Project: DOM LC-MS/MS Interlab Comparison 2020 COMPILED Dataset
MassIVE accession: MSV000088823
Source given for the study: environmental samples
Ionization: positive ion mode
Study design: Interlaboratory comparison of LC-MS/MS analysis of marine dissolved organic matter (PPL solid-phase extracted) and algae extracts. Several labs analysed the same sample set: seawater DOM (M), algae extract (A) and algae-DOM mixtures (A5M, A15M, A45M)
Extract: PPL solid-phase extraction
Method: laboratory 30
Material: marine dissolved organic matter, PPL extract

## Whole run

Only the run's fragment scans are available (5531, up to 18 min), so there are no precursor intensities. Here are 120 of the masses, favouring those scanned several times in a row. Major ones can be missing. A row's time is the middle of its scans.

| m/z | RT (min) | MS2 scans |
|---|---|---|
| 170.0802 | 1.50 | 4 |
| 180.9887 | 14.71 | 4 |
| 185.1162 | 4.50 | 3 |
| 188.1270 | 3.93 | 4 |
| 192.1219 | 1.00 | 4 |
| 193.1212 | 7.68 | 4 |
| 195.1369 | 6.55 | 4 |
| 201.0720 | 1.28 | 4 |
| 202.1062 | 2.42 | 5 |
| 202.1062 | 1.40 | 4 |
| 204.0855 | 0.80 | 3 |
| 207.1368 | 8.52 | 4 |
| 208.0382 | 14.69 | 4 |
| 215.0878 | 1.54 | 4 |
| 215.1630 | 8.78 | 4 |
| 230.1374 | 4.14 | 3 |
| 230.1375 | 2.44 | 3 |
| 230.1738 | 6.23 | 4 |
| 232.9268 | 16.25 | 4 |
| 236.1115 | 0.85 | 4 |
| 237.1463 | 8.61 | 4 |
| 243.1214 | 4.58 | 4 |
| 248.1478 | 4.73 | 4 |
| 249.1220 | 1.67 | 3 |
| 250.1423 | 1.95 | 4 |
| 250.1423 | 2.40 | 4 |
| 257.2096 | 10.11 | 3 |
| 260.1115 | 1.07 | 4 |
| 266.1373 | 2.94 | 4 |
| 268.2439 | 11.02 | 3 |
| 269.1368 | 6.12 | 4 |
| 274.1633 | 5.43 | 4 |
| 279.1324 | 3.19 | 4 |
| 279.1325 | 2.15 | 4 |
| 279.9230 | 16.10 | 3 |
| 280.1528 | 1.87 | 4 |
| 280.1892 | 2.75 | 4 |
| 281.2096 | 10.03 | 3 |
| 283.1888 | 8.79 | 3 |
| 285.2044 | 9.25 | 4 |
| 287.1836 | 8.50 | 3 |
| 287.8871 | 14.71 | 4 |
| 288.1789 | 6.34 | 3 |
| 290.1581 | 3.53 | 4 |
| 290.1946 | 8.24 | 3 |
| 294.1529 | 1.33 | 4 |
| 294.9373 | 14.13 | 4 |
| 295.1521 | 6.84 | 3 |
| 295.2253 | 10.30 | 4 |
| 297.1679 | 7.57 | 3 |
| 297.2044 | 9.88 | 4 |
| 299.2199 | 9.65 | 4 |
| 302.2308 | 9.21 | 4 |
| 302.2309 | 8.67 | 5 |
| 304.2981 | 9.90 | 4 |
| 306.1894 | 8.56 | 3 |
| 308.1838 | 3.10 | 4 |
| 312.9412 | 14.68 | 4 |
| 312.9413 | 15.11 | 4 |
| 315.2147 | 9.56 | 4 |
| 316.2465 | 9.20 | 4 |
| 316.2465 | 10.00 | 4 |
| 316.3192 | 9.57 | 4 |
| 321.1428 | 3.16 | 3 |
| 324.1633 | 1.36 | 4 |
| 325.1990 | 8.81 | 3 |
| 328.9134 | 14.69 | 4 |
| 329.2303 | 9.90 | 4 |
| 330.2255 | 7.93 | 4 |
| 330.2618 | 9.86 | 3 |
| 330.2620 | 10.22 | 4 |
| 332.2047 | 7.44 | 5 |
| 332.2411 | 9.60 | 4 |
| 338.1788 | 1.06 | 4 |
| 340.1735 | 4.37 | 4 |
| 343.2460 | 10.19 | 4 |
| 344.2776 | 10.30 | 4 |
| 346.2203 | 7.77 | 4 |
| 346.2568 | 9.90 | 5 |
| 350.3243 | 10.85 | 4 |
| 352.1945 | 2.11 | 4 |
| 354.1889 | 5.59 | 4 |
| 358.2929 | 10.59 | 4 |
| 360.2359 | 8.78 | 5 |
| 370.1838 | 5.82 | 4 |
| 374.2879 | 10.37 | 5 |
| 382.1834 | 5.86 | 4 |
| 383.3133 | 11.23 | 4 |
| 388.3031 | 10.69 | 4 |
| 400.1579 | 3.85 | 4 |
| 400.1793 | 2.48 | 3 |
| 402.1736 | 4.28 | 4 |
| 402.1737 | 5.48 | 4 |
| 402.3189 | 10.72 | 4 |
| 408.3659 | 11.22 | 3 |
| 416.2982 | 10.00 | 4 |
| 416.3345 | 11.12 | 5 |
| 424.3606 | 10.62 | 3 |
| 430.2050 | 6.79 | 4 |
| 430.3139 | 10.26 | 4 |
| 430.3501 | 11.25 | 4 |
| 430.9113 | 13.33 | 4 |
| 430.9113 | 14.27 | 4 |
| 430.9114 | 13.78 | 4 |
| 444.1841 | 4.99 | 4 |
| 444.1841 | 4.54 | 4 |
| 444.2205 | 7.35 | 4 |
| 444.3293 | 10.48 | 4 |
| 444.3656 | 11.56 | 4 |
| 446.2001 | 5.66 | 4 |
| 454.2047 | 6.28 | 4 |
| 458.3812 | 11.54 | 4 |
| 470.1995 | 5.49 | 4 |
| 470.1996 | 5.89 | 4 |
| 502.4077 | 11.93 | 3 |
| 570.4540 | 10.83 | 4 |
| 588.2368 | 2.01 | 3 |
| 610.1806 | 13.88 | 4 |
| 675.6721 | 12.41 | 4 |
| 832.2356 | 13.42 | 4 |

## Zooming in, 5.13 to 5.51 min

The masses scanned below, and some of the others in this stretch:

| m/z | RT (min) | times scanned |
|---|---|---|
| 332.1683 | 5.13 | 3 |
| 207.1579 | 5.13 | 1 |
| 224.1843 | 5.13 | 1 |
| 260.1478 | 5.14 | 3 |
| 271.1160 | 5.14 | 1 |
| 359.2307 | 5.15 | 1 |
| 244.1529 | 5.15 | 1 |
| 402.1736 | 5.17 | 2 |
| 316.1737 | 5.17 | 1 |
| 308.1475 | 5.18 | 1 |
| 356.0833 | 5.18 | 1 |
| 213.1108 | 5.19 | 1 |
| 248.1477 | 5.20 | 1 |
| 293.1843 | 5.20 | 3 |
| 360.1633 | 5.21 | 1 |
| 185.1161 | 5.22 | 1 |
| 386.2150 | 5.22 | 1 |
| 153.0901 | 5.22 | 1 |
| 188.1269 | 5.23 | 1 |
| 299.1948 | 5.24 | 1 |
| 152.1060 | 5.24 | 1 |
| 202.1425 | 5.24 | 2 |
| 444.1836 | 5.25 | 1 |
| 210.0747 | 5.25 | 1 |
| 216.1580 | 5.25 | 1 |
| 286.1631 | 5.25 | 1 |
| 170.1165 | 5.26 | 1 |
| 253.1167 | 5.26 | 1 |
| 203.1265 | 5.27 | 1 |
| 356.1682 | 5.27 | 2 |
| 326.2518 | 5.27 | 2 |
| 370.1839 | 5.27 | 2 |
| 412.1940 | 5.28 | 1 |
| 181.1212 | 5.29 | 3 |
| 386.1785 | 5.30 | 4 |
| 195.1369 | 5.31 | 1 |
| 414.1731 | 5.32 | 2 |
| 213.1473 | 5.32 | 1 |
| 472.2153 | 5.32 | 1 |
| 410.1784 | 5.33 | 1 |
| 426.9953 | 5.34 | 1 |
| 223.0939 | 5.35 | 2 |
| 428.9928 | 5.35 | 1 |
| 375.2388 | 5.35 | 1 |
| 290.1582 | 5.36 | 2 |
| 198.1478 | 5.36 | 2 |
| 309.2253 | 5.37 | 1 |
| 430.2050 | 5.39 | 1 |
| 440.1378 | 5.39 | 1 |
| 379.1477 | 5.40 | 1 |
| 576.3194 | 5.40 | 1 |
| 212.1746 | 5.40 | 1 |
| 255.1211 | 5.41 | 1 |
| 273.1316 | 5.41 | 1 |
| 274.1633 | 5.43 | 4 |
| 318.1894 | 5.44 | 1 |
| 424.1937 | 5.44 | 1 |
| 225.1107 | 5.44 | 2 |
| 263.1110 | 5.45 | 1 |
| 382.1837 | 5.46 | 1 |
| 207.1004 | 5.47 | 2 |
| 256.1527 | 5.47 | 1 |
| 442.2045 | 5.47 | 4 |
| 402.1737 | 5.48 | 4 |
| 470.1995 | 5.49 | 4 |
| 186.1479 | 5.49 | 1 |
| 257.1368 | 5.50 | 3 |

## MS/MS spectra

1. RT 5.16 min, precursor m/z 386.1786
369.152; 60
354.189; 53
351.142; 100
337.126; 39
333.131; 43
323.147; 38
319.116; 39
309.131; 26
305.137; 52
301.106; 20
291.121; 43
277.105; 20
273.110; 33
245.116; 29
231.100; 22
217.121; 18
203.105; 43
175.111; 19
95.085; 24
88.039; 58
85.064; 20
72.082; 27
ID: The ion is C18H28NO8+. Confidence 1.00.
Peak formulas, by exact mass:
369.152: C18H25O8+ loss of NH3
351.142: C18H23O7+ loss of H2O + NH3
337.126: C17H21O7+
333.131: C18H21O6+ loss of 2 H2O + NH3
323.147: C17H23O6+ loss of CH5NO2
319.116: C17H19O6+
309.131: C16H21O6+ loss of C2H7NO2
305.137: C17H21O5+
301.106: C17H17O5+
291.121: C16H19O5+
277.105: C15H17O5+
273.110: C16H17O4+
245.116: C15H17O3+
217.121: C14H17O2+ loss of C4H11NO6
203.105: C13H15O2+ loss of C5H13NO6
175.111: C12H15O+
95.085: C7H11+
85.064: C5H9O+

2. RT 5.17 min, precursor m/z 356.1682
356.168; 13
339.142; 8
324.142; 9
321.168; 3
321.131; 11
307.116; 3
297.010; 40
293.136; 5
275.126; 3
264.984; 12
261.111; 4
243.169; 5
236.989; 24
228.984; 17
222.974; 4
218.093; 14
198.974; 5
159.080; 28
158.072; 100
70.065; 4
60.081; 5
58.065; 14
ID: Likely formula C17H22O7 ([M+NH4]+, ion C17H26NO7+). Confidence 0.90.
Peak formulas, by exact mass:
356.168: C17H26NO7+ (precursor)
339.142: C17H23O7+ loss of NH3
324.142: C16H22NO6+ loss of CH4O
321.131: C17H21O6+ loss of H2O + NH3
293.136: C16H21O5+ loss of CH5NO2
218.093: C13H14O3+•
159.080: C11H11O+ loss of C6H15NO6
158.072: C11H10O+•

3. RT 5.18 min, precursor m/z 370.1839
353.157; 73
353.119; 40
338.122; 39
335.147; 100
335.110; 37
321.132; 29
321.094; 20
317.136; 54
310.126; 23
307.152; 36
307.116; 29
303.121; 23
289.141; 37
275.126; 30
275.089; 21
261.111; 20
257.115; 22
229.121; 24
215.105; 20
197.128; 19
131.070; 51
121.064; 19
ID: The ion is C18H28NO7+. Confidence 1.00.
Peak formulas, by exact mass:
353.157: C18H25O7+ loss of NH3
335.147: C18H23O6+ loss of H2O + NH3
321.132: C17H21O6+
317.136: C18H21O5+ loss of 2 H2O + NH3
310.126: C15H20NO6+ loss of C3H8O
307.152: C17H23O5+ loss of CH5NO2
307.116: C16H19O6+
303.121: C17H19O5+
289.141: C17H21O4+
275.126: C16H19O4+
275.089: C15H15O5+
261.111: C15H17O4+
257.115: C16H17O3+
229.121: C15H17O2+
131.070: C6H11O3+
121.064: C8H9O+

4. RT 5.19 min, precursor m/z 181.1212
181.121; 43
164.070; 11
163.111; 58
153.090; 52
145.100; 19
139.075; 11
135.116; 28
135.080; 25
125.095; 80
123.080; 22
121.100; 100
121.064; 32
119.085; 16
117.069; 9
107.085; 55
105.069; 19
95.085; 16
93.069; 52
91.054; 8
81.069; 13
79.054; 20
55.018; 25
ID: The ion is C11H17O2+. May be an in-source fragment. Confidence 1.00.
Peak formulas, by exact mass:
181.121: C11H17O2+ (precursor)
163.111: C11H15O+ loss of H2O
153.090: C9H13O2+ loss of C2H4
145.100: C11H13+ loss of 2 H2O
139.075: C8H11O2+ loss of C3H6
135.116: C10H15+ loss of CH2O2
135.080: C9H11O+ loss of C2H6O
125.095: C8H13O+ loss of C3H4O
123.080: C8H11O+ loss of C3H6O
121.100: C9H13+ loss of C2H4O2
121.064: C8H9O+ loss of C3H8O
119.085: C9H11+ loss of C2H6O2
117.069: C9H9+
107.085: C8H11+ loss of C3H6O2
105.069: C8H9+ loss of C3H8O2
95.085: C7H11+ loss of C4H6O2
93.069: C7H9+ loss of C4H8O2
91.054: C7H7+ loss of C4H10O2
81.069: C6H9+ loss of C5H8O2
79.054: C6H7+ loss of C5H10O2
55.018: C3H3O+ loss of C8H14O

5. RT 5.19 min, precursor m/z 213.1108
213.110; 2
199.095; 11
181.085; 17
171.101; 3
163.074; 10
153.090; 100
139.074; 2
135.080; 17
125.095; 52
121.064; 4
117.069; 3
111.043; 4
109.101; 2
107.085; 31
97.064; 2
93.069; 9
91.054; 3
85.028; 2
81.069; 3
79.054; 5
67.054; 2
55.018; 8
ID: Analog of Papyracillic acid A (C=C1C(C)C(C)(O)OC12OC(=O)C=C2OC); mass difference -13.9793, +H2 -O. So [M+H]+ of C11H16O4. Suggests a carbonyl reduced to CH2. The scaffold is a hypothesis.
Peak formulas, by exact mass:
213.110: C11H17O4+ (precursor)
181.085: C10H13O3+ loss of CH4O
163.074: C10H11O2+
153.090: C9H13O2+ loss of C2H4O2
139.074: C8H11O2+ loss of C3H6O2
135.080: C9H11O+ loss of C2H6O3
125.095: C8H13O+ loss of C3H4O3
121.064: C8H9O+ loss of C3H8O3
111.043: C6H7O2+ loss of C5H10O2
109.101: C8H13+ loss of C3H4O4
107.085: C8H11+ loss of C3H6O4
97.064: C6H9O+ loss of C5H8O3
93.069: C7H9+ loss of C4H8O4
91.054: C7H7+ loss of C4H10O4
85.028: C4H5O2+ loss of C7H12O2
81.069: C6H9+ loss of C5H8O4
79.054: C6H7+ loss of C5H10O4
67.054: C5H7+ loss of C6H10O4
55.018: C3H3O+ loss of C8H14O3

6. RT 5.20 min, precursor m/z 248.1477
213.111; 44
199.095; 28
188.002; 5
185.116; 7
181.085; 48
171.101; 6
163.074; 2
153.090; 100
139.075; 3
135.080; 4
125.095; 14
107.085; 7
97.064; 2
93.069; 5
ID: Likely formula C11H18O5 ([M+NH4]+, ion C11H22NO5+). Confidence 0.99.
Peak formulas, by exact mass:
213.111: C11H17O4+ loss of H2O + NH3
199.095: C10H15O4+
185.116: C10H17O3+ loss of CH5NO2
181.085: C10H13O3+
171.101: C9H15O3+ loss of C2H7NO2
153.090: C9H13O2+
125.095: C8H13O+ loss of C3H9NO4
107.085: C8H11+
93.069: C7H9+

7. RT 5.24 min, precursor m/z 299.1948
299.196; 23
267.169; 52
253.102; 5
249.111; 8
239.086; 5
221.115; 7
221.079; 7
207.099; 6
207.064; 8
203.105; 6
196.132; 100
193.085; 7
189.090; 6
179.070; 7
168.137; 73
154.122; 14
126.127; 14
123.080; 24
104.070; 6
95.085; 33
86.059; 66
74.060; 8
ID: Neutral losses: CH4O to 267.169. Candidate ion formulas, none certain: C15H27N2O4+ 0.51. The first would be C15H26N2O4 as [M+H]+. Assuming C15H27N2O4+: assigned ions: 267.169 C14H23N2O3+, 207.099 C12H15O3+, 203.105 C13H15O2+, 196.132 C11H18NO2+, 189.090 C12H13O2+, 168.137 C10H18NO+, 154.122 C9H16NO+, 126.127 C8H16N+, 123.080 C8H11O+, 104.070 C4H10NO2+, 95.085 C7H11+, 86.059 C4H8NO+, 74.060 C3H8NO+.

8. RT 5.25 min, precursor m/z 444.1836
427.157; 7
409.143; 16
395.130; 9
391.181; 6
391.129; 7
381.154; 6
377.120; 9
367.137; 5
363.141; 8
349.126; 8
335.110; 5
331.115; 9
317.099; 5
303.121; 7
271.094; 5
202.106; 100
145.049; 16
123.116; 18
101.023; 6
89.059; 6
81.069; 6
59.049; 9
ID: Best ion formula, uncertain: C20H30NO10+. Confidence 0.82.
Peak formulas, by exact mass:
427.157: C20H27O10+ loss of NH3
377.120: C19H21O8+
367.137: C18H23O8+ loss of C2H7NO2
363.141: C19H23O7+
349.126: C18H21O7+
335.110: C17H19O7+
331.115: C18H19O6+
317.099: C17H17O6+
303.121: C17H19O5+
202.106: C9H16NO4+
145.049: C6H9O4+
123.116: C9H15+
101.023: C4H5O3+
89.059: C4H9O2+
81.069: C6H9+
59.049: C3H7O+

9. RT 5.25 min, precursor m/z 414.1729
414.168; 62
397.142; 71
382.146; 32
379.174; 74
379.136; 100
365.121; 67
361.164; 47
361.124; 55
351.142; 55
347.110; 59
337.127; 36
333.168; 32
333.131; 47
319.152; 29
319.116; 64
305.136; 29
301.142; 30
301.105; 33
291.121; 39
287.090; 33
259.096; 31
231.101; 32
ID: Neutral losses: CH4O to 382.146, H2O + NH3 to 379.136.

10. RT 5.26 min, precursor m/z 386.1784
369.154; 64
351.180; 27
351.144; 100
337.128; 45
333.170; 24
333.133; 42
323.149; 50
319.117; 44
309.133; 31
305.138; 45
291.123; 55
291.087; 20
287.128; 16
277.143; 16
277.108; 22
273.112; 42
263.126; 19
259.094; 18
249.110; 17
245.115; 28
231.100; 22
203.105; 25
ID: The ion is C18H28NO8+. This scan alone may not settle the call.

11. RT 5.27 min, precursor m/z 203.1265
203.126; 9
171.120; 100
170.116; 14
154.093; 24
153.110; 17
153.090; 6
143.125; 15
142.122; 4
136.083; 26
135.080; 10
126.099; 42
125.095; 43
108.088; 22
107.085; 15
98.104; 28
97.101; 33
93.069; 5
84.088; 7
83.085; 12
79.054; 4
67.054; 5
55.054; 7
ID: The ion is C10H19O4+. Much of the strong signal is not assigned to this ion.

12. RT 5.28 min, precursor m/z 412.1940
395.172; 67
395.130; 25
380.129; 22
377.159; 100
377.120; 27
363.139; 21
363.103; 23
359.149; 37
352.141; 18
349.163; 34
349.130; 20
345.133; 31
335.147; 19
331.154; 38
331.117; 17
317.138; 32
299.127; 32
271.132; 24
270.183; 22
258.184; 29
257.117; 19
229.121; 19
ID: Best ion formula, uncertain: C20H30NO8+. Another ion of the same compound would help confirm this.

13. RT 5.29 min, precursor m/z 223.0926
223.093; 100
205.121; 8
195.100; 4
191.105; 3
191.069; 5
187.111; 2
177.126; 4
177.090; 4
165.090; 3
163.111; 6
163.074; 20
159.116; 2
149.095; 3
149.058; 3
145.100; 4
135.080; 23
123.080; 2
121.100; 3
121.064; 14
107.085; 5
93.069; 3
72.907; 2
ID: Likely formula C10H16O4 ([M+Na]+, ion C10H16NaO4+). Confidence 0.87.
Structure candidates for C10H16O4 [M+Na]+, most likely first:
Camphoric acid, CC1(C(=O)O)CCC(C(=O)O)C1(C)C, p=10%
something else, p=90%
Peak formulas, by exact mass:
223.093: C10H16NaO4+ (precursor)
165.090: C10H13O2+
163.074: C10H11O2+
149.095: C10H13O+
149.058: C9H9O2+
135.080: C9H11O+
123.080: C8H11O+ loss of C2H5NaO3
121.100: C9H13+ loss of CH3NaO4
121.064: C8H9O+
107.085: C8H11+ loss of C2H5NaO4
93.069: C7H9+ loss of C3H7NaO4

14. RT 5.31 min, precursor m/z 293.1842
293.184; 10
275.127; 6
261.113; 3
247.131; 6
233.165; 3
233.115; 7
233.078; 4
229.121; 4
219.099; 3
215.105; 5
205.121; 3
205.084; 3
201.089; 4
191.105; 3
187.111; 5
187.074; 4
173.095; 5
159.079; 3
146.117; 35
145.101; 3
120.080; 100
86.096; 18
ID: [M+H]+ of C16H24N2O3; a weak lead is COC(=O)C(CC(C)C)NC(=O)C(N)Cc1ccccc1 or something close to it. Confidence 0.51. Likely class: Carboxylic acids and derivatives.
Structure candidates for C16H24N2O3 [M+H]+, most likely first:
COC(=O)C(CC(C)C)NC(=O)C(N)Cc1ccccc1, p=30%
something else, p=70%
Peak formulas, by exact mass:
293.184: C16H25N2O3+ (precursor)
247.131: C15H19O3+ loss of CH6N2
215.105: C14H15O2+
187.111: C13H15O+ loss of C3H10N2O2
173.095: C12H13O+ loss of C4H12N2O2
146.117: C7H16NO2+ loss of C9H9NO
120.080: C8H10N+ loss of C8H15NO3
86.096: C5H12N+

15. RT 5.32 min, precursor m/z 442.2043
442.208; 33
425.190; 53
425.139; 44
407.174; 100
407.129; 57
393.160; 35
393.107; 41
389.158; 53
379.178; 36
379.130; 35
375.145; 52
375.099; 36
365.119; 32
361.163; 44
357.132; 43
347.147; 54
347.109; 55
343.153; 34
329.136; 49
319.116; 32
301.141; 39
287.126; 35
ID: The ion is C21H32NO9+. This scan alone may not settle the call.

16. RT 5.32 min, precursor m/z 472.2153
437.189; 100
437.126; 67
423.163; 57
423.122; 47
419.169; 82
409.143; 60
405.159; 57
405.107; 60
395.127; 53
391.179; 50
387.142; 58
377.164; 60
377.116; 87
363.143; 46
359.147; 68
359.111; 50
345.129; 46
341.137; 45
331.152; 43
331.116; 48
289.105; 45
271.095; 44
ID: Likely formula C22H30O10 ([M+NH4]+, ion C22H34NO10+). Much of the strong signal is not assigned to this ion.

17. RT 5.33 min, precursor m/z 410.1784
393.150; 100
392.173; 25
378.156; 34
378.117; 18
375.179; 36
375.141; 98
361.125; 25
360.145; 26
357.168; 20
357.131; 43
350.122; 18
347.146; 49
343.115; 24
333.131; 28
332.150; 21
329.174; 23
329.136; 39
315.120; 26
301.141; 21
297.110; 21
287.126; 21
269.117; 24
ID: Neutral losses: H2O + NH3 to 375.141.

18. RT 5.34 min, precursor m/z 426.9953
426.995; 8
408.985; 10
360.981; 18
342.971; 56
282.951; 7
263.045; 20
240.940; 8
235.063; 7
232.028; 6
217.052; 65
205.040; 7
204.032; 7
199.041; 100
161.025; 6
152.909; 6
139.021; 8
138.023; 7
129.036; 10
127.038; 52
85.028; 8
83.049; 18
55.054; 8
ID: By mass alone: 127.038 C6H7O3+, 85.028 C4H5O2+, 83.049 C5H7O+, 55.054 C4H7+.

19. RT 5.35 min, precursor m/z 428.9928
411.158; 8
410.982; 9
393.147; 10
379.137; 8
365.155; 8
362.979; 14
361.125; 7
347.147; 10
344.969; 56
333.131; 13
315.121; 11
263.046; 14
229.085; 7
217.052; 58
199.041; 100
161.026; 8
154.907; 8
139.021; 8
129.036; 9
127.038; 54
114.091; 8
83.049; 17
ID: By mass alone: 127.038 C6H7O3+, 114.091 C6H12NO+, 83.049 C5H7O+.

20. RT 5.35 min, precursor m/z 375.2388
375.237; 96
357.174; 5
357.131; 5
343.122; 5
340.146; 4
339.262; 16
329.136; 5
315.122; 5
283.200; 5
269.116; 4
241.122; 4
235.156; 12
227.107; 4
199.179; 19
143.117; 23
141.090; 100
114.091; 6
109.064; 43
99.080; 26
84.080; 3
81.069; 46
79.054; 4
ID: Neutral losses: HCl to 339.262. By mass alone: 143.117 C7H15N2O+, 141.090 C8H13O2+, 114.091 C6H12NO+, 109.064 C7H9O+, 99.080 C6H11O+, 81.069 C6H9+.

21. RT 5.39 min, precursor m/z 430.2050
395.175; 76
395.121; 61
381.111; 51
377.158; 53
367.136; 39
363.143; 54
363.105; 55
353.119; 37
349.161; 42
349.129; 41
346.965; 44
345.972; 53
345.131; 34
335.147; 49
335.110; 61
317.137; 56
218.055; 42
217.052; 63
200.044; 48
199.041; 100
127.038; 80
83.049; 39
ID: The ion is C20H32NO9+.

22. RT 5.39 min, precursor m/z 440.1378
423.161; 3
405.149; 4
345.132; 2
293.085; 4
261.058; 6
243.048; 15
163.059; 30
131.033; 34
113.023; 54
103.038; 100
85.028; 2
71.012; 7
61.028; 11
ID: Likely formula C16H22O13 ([M+NH4]+, ion C16H26NO13+). Confidence 0.90.
Peak formulas, by exact mass:
293.085: C11H17O9+ loss of C5H9NO4
261.058: C10H13O8+ loss of C6H13NO5
243.048: C10H11O7+ loss of C6H15NO6
163.059: C6H11O5+
131.033: C5H7O4+
113.023: C5H5O3+
103.038: C4H7O3+
71.012: C3H3O2+
61.028: C2H5O2+

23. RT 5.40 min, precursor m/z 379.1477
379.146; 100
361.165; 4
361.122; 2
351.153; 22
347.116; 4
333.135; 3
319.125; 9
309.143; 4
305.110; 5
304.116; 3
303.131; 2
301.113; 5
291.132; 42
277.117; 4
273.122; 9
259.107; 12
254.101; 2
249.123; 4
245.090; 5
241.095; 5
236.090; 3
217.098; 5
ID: Best ion formula, uncertain: C18H23N2O7+. Confidence 0.89.
Peak formulas, by exact mass:
379.146: C18H23N2O7+ (precursor)
351.153: C17H23N2O6+ loss of CO
309.143: C15H21N2O5+ loss of C3H2O2
304.116: C16H18NO5+ loss of C2H5NO2
291.132: C15H19N2O4+ loss of C3H4O3
277.117: C14H17N2O4+ loss of C4H6O3
273.122: C15H17N2O3+ loss of C3H6O4
254.101: C12H16NO5+ loss of C6H7NO2
249.123: C13H17N2O3+ loss of C5H6O4
241.095: C14H13N2O2+ loss of C4H10O5
236.090: C12H14NO4+ loss of C6H9NO3

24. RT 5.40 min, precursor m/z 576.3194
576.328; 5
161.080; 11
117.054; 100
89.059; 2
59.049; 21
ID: [M+NH4]+ of C24H46O14; best candidate, uncertain: COC(=O)COCCOCCOCCOCCOCCOCCOCCOCCOCCOCC(=O)OC. Confidence 0.55. Likely class: Carboxylic acids and derivatives.
Structure candidates for C24H46O14 [M+NH4]+, most likely first:
COC(=O)COCCOCCOCCOCCOCCOCCOCCOCCOCCOCC(=O)OC, p=55%
O=C(O)CCOCCOCCOCCOCCOCCOCCOCCOCCOCCOCCC(=O)O, p=8%
something else, p=37%
Peak formulas, by exact mass:
161.080: C7H13O4+
117.054: C5H9O3+
59.049: C3H7O+

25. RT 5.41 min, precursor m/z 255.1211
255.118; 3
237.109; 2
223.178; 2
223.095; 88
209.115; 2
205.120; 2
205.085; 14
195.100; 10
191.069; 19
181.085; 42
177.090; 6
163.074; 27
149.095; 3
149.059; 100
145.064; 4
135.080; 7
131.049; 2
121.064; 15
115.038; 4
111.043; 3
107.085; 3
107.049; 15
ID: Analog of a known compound (COC(=O)CC(CC(=O)OC)c1ccc(OC)c(OC)c1); mass difference -42.0106, -C2H2O. Likely C13H18O5, observed as [M+H]+. The formula is firmer than the structure.
Peak formulas, by exact mass:
223.095: C12H15O4+ loss of CH4O
205.085: C12H13O3+
195.100: C11H15O3+ loss of C2H4O2
191.069: C11H11O3+
181.085: C10H13O3+ loss of C3H6O2
177.090: C11H13O2+ loss of C2H6O3
163.074: C10H11O2+ loss of C3H8O3
149.059: C9H9O2+ loss of C4H10O3
135.080: C9H11O+ loss of C4H8O4
121.064: C8H9O+ loss of C5H10O4

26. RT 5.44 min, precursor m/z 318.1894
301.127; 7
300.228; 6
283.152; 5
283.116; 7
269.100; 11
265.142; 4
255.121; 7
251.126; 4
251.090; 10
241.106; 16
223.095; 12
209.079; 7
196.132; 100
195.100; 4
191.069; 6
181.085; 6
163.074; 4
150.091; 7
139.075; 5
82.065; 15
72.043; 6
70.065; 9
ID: Best ion formula, uncertain: C15H28NO6+. Confidence 0.82.
Peak formulas, by exact mass:
283.152: C15H23O5+ loss of H2O + NH3
265.142: C15H21O4+ loss of 2 H2O + NH3
255.121: C13H19O5+
251.126: C14H19O4+
241.106: C12H17O5+
223.095: C12H15O4+
196.132: C11H18NO2+ loss of C4H10O4
163.074: C10H11O2+
150.091: C9H12NO+
139.075: C8H11O2+ loss of C7H17NO4

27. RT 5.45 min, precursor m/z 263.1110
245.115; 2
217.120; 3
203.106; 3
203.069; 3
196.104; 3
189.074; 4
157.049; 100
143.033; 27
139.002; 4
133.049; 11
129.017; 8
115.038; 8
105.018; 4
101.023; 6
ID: Likely formula C11H18O7 ([M+H]+, ion C11H19O7+). Confidence 0.98. Likely class: Carboxylic acids and derivatives.
Peak formulas, by exact mass:
189.074: C8H13O5+ loss of C3H6O2
157.049: C7H9O4+ loss of C4H10O3
143.033: C6H7O4+ loss of C5H12O3
133.049: C5H9O4+ loss of C6H10O3
129.017: C5H5O4+ loss of C6H14O3
115.038: C5H7O3+ loss of C6H12O4
101.023: C4H5O3+ loss of C7H14O4

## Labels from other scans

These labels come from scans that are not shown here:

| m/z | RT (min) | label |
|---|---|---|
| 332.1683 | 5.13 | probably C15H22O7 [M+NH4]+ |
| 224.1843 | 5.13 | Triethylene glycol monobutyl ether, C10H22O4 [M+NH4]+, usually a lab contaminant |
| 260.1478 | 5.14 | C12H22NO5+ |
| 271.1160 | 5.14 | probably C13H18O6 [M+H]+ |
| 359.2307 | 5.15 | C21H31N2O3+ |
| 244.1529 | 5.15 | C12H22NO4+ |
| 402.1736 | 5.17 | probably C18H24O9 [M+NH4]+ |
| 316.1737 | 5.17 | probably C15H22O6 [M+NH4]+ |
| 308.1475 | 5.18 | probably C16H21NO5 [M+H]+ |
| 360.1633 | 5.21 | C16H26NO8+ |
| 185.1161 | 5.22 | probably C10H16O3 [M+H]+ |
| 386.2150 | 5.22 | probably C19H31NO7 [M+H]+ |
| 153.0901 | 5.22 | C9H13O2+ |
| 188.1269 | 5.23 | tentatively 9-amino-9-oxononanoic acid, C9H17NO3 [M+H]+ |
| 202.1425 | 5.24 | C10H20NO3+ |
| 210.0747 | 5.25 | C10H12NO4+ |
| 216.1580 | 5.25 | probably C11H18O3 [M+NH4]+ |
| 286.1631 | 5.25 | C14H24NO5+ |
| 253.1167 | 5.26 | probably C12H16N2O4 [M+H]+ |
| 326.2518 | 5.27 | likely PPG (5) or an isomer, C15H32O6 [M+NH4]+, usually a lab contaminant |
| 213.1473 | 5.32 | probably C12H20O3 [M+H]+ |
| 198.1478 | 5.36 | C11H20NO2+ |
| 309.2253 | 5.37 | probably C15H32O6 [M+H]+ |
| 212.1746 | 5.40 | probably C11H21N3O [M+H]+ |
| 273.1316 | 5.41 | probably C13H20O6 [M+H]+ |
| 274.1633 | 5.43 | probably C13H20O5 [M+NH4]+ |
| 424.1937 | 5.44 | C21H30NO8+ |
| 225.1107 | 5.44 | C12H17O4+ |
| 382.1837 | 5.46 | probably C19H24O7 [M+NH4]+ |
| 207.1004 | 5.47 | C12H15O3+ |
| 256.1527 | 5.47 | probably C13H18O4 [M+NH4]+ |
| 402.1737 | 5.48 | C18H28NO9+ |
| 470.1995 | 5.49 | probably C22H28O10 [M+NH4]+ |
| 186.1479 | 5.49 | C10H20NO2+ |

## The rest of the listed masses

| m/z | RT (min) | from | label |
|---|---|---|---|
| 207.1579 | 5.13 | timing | probably [M+H]+ of the molecule that gives 224.1843 (Triethylene glycol monobutyl ether), usually a lab contaminant |
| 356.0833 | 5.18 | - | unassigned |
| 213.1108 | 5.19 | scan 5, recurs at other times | probably C11H16O4 [M+H]+ (perhaps background, or a peak's tail) |
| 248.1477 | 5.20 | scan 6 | probably C11H18O5 [M+NH4]+ |
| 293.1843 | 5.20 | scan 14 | tentatively COC(=O)C(CC(C)C)NC(=O)C(N)Cc1ccccc1 or an isomer, C16H24N2O3 [M+H]+ |
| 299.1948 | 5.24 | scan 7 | unassigned |
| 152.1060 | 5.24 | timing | probably [M+H-2H2O]+ of the molecule that gives 188.1269 (tentatively 9-amino-9-oxononanoic acid) |
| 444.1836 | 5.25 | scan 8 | tentatively C20H30NO10+ |
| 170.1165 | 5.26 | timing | probably [M+H-H2O]+ of the molecule that gives 188.1269 (tentatively 9-amino-9-oxononanoic acid) |
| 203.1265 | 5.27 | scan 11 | probably C10H19O4+ (the spectrum may be mixed) |
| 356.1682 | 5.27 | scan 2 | probably C17H22O7 [M+NH4]+ |
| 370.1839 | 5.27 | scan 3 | C18H28NO7+ |
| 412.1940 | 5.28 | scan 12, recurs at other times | tentatively C20H30NO8+ (perhaps background, or a peak's tail) |
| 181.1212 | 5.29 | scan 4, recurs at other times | C11H17O2+ (perhaps background, or a peak's tail) |
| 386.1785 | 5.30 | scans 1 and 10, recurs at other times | C18H28NO8+ (perhaps background, or a peak's tail) |
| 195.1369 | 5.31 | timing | probably [M+H-H2O]+ of the molecule that gives 213.1473 (C12H20O3) |
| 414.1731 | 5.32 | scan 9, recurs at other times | unassigned (perhaps background, or a peak's tail) |
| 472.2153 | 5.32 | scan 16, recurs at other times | probably C22H30O10 [M+NH4]+ (the spectrum may be mixed) (perhaps background, or a peak's tail) |
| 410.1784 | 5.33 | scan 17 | unassigned |
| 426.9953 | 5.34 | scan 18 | unassigned |
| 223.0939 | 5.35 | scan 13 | probably C10H16O4 [M+Na]+ |
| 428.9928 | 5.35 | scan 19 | unassigned |
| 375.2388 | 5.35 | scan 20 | unassigned |
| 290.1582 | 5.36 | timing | probably [M+NH4]+ of the molecule that gives 273.1316 (C13H20O6) |
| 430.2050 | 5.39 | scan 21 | probably C20H32NO9+ |
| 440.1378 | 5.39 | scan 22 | probably C16H22O13 [M+NH4]+ |
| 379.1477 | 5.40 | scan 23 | tentatively C18H23N2O7+ |
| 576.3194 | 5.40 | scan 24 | tentatively COC(=O)COCCOCCOCCOCCOCCOCCOCCOCCOCCOCC(=O)OC, C24H46O14 [M+NH4]+, usually a lab contaminant |
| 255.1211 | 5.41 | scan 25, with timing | probably [M+H-H2O]+ of the molecule that gives 273.1316 (C13H20O6) |
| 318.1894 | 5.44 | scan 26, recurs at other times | tentatively C15H28NO6+ (perhaps background, or a peak's tail) |
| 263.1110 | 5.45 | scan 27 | probably C11H18O7 [M+H]+ |
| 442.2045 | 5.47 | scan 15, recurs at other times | probably C21H32NO9+ (perhaps background, or a peak's tail) |
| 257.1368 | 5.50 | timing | probably [M+H]+ of the molecule that gives 274.1633 (C13H20O5) |

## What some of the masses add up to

- At 5.13 min, 2 masses probably come from one molecule, Triethylene glycol monobutyl ether (C10H22O4), usually a lab contaminant: 224.1843 [M+NH4]+ and 207.1579 [M+H]+.
- At 5.23 min, 3 masses probably come from one molecule, tentatively 9-amino-9-oxononanoic acid (C9H17NO3): 188.1269 [M+H]+, 170.1165 [M+H-H2O]+ and 152.1060 [M+H-2H2O]+.
- At 5.32 min, 2 masses probably come from one molecule, C12H20O3: 213.1473 [M+H]+ and 195.1369 [M+H-H2O]+.
- At 5.41 min, 3 masses probably come from one molecule, C13H20O6: 273.1316 [M+H]+, 290.1582 [M+NH4]+ and 255.1211 [M+H-H2O]+.
- At 5.43 min, 2 masses probably come from one molecule, C13H20O5: 274.1633 [M+NH4]+ and 257.1368 [M+H]+.